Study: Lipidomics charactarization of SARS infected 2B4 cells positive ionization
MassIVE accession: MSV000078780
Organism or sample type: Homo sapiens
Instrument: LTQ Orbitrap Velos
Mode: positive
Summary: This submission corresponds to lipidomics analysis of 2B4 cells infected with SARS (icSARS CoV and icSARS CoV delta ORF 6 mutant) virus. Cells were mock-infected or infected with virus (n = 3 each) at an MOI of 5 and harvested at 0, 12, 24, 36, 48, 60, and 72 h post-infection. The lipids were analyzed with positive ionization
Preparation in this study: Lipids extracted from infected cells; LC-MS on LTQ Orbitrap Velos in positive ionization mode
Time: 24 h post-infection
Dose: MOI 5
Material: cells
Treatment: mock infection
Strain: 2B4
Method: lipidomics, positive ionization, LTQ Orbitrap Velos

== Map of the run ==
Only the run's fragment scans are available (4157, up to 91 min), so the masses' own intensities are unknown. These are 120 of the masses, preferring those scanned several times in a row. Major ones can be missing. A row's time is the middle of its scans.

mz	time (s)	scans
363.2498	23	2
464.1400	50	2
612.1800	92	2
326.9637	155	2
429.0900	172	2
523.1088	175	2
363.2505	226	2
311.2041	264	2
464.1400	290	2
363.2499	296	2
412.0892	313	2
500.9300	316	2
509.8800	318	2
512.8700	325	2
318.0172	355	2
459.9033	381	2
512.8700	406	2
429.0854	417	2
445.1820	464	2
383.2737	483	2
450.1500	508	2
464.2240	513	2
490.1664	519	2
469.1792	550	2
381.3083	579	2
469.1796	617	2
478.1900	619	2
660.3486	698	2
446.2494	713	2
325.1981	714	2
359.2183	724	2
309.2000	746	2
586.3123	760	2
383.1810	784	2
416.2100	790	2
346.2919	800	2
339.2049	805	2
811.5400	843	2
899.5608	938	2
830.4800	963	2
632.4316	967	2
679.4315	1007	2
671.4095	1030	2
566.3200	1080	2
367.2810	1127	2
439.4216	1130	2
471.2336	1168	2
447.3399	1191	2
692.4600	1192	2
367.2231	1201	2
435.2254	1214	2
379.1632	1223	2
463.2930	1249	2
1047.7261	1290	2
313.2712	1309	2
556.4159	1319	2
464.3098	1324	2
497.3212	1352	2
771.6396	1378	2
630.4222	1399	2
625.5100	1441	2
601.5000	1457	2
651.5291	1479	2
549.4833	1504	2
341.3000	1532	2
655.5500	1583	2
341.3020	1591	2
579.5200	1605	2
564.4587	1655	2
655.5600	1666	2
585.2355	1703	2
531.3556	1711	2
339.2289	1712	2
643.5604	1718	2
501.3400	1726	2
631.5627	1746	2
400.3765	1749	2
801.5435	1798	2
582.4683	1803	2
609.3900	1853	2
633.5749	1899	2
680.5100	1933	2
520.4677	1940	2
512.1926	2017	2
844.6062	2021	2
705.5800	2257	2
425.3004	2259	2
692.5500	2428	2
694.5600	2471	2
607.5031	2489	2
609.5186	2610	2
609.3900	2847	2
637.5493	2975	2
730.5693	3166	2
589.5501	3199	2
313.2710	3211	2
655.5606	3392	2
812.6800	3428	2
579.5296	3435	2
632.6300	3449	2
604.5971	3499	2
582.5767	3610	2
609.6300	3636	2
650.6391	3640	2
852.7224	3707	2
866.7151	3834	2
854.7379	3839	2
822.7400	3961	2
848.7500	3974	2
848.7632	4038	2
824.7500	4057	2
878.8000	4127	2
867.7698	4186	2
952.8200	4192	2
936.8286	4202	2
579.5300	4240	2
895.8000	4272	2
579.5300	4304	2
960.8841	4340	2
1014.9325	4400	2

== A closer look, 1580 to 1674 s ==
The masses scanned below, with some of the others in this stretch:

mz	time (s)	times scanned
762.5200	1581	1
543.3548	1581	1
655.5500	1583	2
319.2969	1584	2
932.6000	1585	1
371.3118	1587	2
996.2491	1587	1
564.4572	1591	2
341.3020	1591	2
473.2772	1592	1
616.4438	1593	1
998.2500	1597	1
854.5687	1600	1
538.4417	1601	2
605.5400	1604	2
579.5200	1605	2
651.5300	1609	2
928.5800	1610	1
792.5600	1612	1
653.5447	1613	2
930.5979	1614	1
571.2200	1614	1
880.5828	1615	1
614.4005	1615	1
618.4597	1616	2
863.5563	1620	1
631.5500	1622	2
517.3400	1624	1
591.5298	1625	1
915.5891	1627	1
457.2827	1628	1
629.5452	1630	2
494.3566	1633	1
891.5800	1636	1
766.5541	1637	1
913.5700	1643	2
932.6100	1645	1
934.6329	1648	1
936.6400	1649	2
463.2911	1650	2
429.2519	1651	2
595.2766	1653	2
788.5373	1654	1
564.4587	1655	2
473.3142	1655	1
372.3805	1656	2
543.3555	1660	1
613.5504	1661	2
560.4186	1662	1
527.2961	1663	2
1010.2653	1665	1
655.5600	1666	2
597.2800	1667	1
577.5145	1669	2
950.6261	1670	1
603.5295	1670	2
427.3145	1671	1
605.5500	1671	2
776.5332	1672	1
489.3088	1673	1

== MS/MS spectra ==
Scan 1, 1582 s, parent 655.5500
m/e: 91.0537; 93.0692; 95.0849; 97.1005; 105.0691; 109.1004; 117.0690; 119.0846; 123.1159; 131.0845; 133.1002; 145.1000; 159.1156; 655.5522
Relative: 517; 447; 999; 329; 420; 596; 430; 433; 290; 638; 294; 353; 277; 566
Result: By mass alone: 159.1156 C12H15+, 145.1000 C11H13+, 133.1002 C10H13+, 131.0845 C10H11+, 123.1159 C9H15+, 119.0846 C9H11+, 117.0690 C9H9+, 109.1004 C8H13+, 105.0691 C8H9+, 97.1005 C7H13+, 95.0849 C7H11+, 93.0692 C7H9+, 91.0537 C7H7+. Possible markers: 91.0537 (benzyl or tropylium). Tentative formulas, best first: C45H71N2O+ 0.27.

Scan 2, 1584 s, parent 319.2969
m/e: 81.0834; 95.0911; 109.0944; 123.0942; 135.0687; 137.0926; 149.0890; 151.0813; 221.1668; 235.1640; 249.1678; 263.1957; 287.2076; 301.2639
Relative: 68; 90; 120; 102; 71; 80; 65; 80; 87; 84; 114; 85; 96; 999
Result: Ion formula C22H39O+; adduct and structure open. This scan alone may not settle the call. Much of the strong signal is not assigned to this ion.

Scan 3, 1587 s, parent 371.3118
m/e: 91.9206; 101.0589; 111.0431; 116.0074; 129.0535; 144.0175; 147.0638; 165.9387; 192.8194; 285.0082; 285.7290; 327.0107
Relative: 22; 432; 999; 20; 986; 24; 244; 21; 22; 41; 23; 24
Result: [M+H]+ of C22H42O4, probably Di(2-ethylhexyl) adipate, CCCCC(CC)COC(=O)CCCCC(=O)OCC(CC)CCCC. Class: Fatty Acyls.
Peak assignments: 101.0589 = C5H9O2+; 111.0431 = C6H7O2+; 129.0535 = C6H9O3+; 147.0638 = C6H11O4+
Structure candidates for C22H42O4 [M+H]+, most likely first: Di(2-ethylhexyl) adipate, CCCCC(CC)COC(=O)CCCCC(=O)OCC(CC)CCCC 0.76; Dioctyl adipate, CCCCCCCCOC(=O)CCCCC(=O)OCCCCCCCC 0.07; none of these 0.17

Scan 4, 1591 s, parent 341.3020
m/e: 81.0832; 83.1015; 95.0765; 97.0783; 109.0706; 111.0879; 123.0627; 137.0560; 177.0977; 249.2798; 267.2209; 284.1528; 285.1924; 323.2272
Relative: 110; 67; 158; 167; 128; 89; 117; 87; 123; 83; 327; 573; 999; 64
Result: Ion formula C21H41O3+; adduct and structure open. This scan alone may not settle the call. Much of the strong signal is not assigned to this ion.

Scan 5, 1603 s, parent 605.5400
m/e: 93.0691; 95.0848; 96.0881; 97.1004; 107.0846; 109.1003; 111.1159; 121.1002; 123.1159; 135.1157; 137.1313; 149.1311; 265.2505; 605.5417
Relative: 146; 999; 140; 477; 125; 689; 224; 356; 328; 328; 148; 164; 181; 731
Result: By mass alone: 149.1311 C11H17+, 137.1313 C10H17+, 135.1157 C10H15+, 123.1159 C9H15+, 121.1002 C9H13+, 111.1159 C8H15+, 109.1003 C8H13+, 107.0846 C8H11+, 97.1004 C7H13+, 95.0848 C7H11+, 93.0691 C7H9+. Tentative formulas, best first: C34H73N2O6+ 0.19.

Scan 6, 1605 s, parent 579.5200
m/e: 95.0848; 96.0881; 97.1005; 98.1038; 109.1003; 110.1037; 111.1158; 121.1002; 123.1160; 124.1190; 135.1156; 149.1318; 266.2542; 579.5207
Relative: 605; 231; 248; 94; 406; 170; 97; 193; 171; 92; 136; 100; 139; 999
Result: Ion formula probably C37H69O4+.

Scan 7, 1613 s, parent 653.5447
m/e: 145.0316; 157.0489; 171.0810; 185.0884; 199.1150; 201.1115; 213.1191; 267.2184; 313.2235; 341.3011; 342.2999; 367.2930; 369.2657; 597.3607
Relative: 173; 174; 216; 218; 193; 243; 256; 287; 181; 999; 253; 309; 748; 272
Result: Ion formula C43H73O4+; adduct and structure open. This scan alone may not settle the call.

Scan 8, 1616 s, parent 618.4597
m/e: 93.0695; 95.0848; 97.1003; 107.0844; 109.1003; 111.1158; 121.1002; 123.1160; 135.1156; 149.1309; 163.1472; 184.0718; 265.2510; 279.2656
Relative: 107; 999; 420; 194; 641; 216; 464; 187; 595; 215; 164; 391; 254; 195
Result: By mass alone: 163.1472 C12H19+, 149.1309 C11H17+, 135.1156 C10H15+, 123.1160 C9H15+, 121.1002 C9H13+, 111.1158 C8H15+, 109.1003 C8H13+, 107.0844 C8H11+, 97.1003 C7H13+, 95.0848 C7H11+, 93.0695 C7H9+. Tentative formulas, best first: C37H65NO4P+ 0.13.

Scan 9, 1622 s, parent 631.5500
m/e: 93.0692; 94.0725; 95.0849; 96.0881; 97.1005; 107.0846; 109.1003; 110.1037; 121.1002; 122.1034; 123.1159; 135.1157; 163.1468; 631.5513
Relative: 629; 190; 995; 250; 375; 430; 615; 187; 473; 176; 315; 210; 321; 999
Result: By mass alone: 163.1468 C12H19+, 135.1157 C10H15+, 123.1159 C9H15+, 121.1002 C9H13+, 109.1003 C8H13+, 107.0846 C8H11+, 97.1005 C7H13+, 95.0849 C7H11+, 93.0692 C7H9+. Tentative formulas, best first: C43H71N2O+ 0.14.

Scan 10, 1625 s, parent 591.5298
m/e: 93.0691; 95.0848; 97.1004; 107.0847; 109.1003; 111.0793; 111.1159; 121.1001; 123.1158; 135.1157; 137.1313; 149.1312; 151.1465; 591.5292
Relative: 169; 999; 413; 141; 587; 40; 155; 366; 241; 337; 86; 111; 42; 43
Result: Ion formula C38H71O4+; adduct and structure open. Class: Glycerolipids.
Peak assignments: 93.0691 = C7H9+; 95.0848 = C7H11+; 97.1004 = C7H13+; 107.0847 = C8H11+; 109.1003 = C8H13+; 111.1159 = C8H15+; 121.1001 = C9H13+; 123.1158 = C9H15+; 135.1157 = C10H15+; 137.1313 = C10H17+; 149.1312 = C11H17+; 151.1465 = C11H19+; 591.5292 = C38H71O4+ precursor

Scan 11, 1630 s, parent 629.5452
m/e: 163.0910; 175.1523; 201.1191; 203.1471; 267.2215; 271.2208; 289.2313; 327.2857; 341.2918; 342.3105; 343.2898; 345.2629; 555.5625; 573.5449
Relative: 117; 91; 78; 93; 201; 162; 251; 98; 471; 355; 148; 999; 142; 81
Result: Ion formula probably C41H73O4+. Much of the strong signal is not assigned to this ion.

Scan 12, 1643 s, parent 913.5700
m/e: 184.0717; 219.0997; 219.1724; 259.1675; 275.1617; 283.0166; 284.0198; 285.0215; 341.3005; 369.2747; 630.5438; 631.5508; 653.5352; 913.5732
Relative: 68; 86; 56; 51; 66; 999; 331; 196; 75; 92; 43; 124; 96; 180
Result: C47H87NaO13P+; most likely C47H87O13P as [M+Na]+. No structure assigned. Class: Glycerophospholipids.
Peak assignments: 219.0997 = C13H15O3+; 219.1724 = C15H23O+; 259.1675 = C17H23O2+; 275.1617 = C17H23O3+; 283.0166 = C6H13NaO9P+; 913.5732 = C47H87NaO13P+ precursor

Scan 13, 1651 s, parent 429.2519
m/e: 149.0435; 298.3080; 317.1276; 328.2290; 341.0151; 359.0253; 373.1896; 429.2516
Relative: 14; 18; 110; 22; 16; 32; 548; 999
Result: Losses from the precursor: C4H8 to 373.1896. Tentative formulas, best first: C26H38O3P+ 0.23.

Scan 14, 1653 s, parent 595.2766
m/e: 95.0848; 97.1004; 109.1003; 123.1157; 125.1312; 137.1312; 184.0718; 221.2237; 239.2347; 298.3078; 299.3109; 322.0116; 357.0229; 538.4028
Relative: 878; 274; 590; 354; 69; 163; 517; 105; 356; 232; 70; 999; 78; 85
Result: By mass alone: 137.1312 C10H17+, 125.1312 C9H17+, 123.1157 C9H15+, 109.1003 C8H13+, 97.1004 C7H13+, 95.0848 C7H11+.

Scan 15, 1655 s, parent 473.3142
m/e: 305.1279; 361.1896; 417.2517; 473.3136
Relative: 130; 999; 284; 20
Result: Ion formula probably C29H46O3P+.
Peak assignments: 305.1279 = C17H22O3P+; 361.1896 = C21H30O3P+; 417.2517 = C25H38O3P+ loss of C4H8; 473.3136 = C29H46O3P+ precursor

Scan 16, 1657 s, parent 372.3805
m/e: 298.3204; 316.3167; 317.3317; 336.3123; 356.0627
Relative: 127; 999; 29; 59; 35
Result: Ion formula probably C23H50NO2+. This scan alone may not settle the call. Much of the strong signal is not assigned to this ion.

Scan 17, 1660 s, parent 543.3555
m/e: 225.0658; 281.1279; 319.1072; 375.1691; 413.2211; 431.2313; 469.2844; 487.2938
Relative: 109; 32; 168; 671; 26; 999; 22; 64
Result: C33H52O4P+; most likely C33H51O4P as [M+H]+. No structure assigned.
Peak assignments: 225.0658 = C11H14O3P+; 319.1072 = C17H20O4P+; 375.1691 = C21H28O4P+; 431.2313 = C25H36O4P+; 487.2938 = C29H44O4P+ loss of C4H8

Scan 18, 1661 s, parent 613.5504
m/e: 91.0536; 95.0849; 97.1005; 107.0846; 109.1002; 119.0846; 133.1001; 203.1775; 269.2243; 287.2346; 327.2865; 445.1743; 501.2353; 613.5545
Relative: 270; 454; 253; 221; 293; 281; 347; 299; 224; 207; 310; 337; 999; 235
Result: Ion formula probably C41H73O3+.
Peak assignments: 91.0536 = C7H7+; 95.0849 = C7H11+; 97.1005 = C7H13+; 107.0846 = C8H11+; 109.1002 = C8H13+; 119.0846 = C9H11+; 133.1001 = C10H13+; 203.1775 = C15H23+; 269.2243 = C20H29+; 287.2346 = C20H31O+; 327.2865 = C20H39O3+; 613.5545 = C41H73O3+ precursor
Structure candidates for C41H72O3 [M+H]+, most likely first: CCCCCC=CCC=CCC=CCC=CCCCC(=O)OC(=O)CCCCCCCCCCCCCCCCCCCC (in silico) 0.09; CCCCCC=CCC=CCC=CCC=CCCCC(=O)OCC(=O)CCCCCCCCCCCCCCCCCCC (in silico) 0.03; CCCCCC=CCC=CCC=CCC=CCCCC(=O)OCCCCCCCCCCCCCCCCCCCCC=O (in silico) 0.03; none of these 0.85

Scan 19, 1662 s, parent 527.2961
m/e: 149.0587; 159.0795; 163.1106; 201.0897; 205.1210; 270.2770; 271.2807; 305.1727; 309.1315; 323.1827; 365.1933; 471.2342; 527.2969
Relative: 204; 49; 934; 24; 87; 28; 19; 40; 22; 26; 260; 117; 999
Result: C31H43O7+; most likely C31H42O7 as [M+H]+. No structure assigned.
Peak assignments: 149.0587 = C9H9O2+; 159.0795 = C11H11O+; 163.1106 = C11H15O+; 205.1210 = C13H17O2+; 305.1727 = C18H25O4+; 365.1933 = C20H29O6+; 471.2342 = C27H35O7+ loss of C4H8; 527.2969 = C31H43O7+ precursor
Structure candidates, most likely first: CC(C)(C)c1cc(CCC(=O)OCC2(COC(=O)CCc3ccc(O)c(C(C)(C)C)c3)COC2)ccc1O as [M+H]+ (in silico) 0.17; CC(C)(C)c1cc(CCC(=O)OCC(CO)(CO)COC(=O)CCc2ccc(O)c(C(C)(C)C)c2)ccc1O as [M+H-H2O]+ 0.10; none of these 0.73

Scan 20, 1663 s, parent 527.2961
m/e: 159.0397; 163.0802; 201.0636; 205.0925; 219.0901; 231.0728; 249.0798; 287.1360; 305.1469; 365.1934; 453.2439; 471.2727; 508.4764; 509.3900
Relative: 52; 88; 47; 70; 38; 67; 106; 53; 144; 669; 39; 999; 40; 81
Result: Ion formula probably C31H43O7+. This scan alone may not settle the call.

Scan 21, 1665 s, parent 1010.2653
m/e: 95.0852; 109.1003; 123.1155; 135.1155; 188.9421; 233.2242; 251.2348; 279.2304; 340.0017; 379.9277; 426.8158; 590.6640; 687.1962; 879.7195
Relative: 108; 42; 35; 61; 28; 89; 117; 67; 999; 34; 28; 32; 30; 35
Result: By mass alone: 135.1155 C10H15+, 95.0852 C7H11+.

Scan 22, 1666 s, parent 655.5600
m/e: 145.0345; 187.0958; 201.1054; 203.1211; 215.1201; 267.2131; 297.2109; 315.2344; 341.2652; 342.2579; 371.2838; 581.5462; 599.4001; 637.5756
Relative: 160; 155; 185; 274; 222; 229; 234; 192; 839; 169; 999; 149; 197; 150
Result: Ion formula C43H75O4+; adduct and structure open. This scan alone may not settle the call.

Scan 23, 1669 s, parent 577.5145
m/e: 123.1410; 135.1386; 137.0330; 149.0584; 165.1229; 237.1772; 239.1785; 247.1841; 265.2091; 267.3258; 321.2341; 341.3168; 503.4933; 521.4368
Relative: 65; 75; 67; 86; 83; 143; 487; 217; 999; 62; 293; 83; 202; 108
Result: Ion formula probably C37H69O4+. This scan alone may not settle the call.

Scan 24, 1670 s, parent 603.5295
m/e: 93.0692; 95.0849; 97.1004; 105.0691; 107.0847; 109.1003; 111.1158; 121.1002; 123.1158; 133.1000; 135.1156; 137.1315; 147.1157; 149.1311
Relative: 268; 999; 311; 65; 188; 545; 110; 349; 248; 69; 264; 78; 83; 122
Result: C39H71O4+; most likely C39H72O5 as [M+H-H2O]+. No structure assigned. Class: Glycerolipids.
Peak assignments: 93.0692 = C7H9+; 95.0849 = C7H11+; 97.1004 = C7H13+; 105.0691 = C8H9+; 107.0847 = C8H11+; 109.1003 = C8H13+; 111.1158 = C8H15+; 121.1002 = C9H13+; 123.1158 = C9H15+; 133.1000 = C10H13+; 135.1156 = C10H15+; 137.1315 = C10H17+; 147.1157 = C11H15+; 149.1311 = C11H17+

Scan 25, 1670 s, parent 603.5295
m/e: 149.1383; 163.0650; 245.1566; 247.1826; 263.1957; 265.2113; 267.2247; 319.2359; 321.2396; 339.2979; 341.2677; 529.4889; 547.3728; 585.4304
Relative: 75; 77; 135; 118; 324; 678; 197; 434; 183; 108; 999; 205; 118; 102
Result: Ion formula C39H71O4+; adduct and structure open. This scan alone may not settle the call.

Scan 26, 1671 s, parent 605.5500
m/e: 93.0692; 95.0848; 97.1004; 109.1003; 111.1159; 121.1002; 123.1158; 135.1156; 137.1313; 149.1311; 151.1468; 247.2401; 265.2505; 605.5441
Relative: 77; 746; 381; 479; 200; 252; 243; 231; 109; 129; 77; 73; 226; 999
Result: By mass alone: 151.1468 C11H19+, 149.1311 C11H17+, 137.1313 C10H17+, 135.1156 C10H15+, 123.1158 C9H15+, 121.1002 C9H13+, 111.1159 C8H15+, 109.1003 C8H13+, 97.1004 C7H13+, 95.0848 C7H11+, 93.0692 C7H9+.

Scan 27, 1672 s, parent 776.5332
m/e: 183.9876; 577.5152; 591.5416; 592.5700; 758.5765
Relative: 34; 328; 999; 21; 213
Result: Ion formula probably C41H79NO10P+. This scan alone may not settle the call.
Peak assignments: 577.5152 = C37H69O4+; 591.5416 = C35H76O4P+

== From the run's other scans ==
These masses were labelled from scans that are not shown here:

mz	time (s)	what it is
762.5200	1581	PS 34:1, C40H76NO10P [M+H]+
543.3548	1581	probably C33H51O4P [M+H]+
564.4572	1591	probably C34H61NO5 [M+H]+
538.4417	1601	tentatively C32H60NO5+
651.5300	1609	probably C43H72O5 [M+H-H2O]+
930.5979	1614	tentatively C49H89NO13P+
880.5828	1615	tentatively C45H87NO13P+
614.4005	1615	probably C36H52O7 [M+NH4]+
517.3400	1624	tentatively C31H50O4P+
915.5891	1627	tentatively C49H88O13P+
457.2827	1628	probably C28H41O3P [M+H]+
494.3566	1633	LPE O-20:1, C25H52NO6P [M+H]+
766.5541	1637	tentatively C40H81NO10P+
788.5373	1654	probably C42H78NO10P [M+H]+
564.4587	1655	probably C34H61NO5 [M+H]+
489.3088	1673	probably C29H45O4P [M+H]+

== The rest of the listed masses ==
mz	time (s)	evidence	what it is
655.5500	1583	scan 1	not assigned
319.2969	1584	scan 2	probably C22H39O+ (the spectrum may be mixed)
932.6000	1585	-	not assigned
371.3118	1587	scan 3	likely Di(2-ethylhexyl) adipate, C22H42O4 [M+H]+, usually a lab contaminant
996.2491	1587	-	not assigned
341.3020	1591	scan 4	probably C21H41O3+ (the spectrum may be mixed)
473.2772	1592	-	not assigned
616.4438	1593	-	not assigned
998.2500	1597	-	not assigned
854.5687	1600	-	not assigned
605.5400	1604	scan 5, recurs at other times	not assigned (perhaps background, or a peak's tail)
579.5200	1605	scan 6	perhaps an isotope peak of C37H69O4+
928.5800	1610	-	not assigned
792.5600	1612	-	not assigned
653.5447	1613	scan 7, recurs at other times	probably C43H73O4+ (perhaps background, or a peak's tail)
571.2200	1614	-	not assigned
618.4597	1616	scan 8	not assigned
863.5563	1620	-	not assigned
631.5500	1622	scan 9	not assigned
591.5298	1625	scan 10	C38H71O4+
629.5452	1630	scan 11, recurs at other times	tentatively C41H73O4+ (the spectrum may be mixed) (perhaps background, or a peak's tail)
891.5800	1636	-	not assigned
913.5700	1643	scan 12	probably C47H87O13P [M+Na]+
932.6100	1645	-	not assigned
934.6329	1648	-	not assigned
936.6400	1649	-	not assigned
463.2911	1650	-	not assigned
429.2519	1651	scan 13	not assigned
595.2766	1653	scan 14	not assigned
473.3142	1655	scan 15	tentatively C29H46O3P+
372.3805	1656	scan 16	tentatively C23H50NO2+ (the spectrum may be mixed)
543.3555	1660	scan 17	probably C33H51O4P [M+H]+
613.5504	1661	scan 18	tentatively C41H73O3+
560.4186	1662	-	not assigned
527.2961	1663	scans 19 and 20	probably C31H42O7 [M+H]+
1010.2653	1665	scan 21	not assigned
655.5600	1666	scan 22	probably C43H75O4+
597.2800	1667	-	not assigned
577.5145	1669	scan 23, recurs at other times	tentatively C37H69O4+ (perhaps background, or a peak's tail)
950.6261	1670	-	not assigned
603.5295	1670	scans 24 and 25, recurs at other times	probably C39H72O5 [M+H-H2O]+ (perhaps background, or a peak's tail)
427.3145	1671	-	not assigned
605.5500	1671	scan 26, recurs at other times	not assigned (perhaps background, or a peak's tail)
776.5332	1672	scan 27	tentatively C41H79NO10P+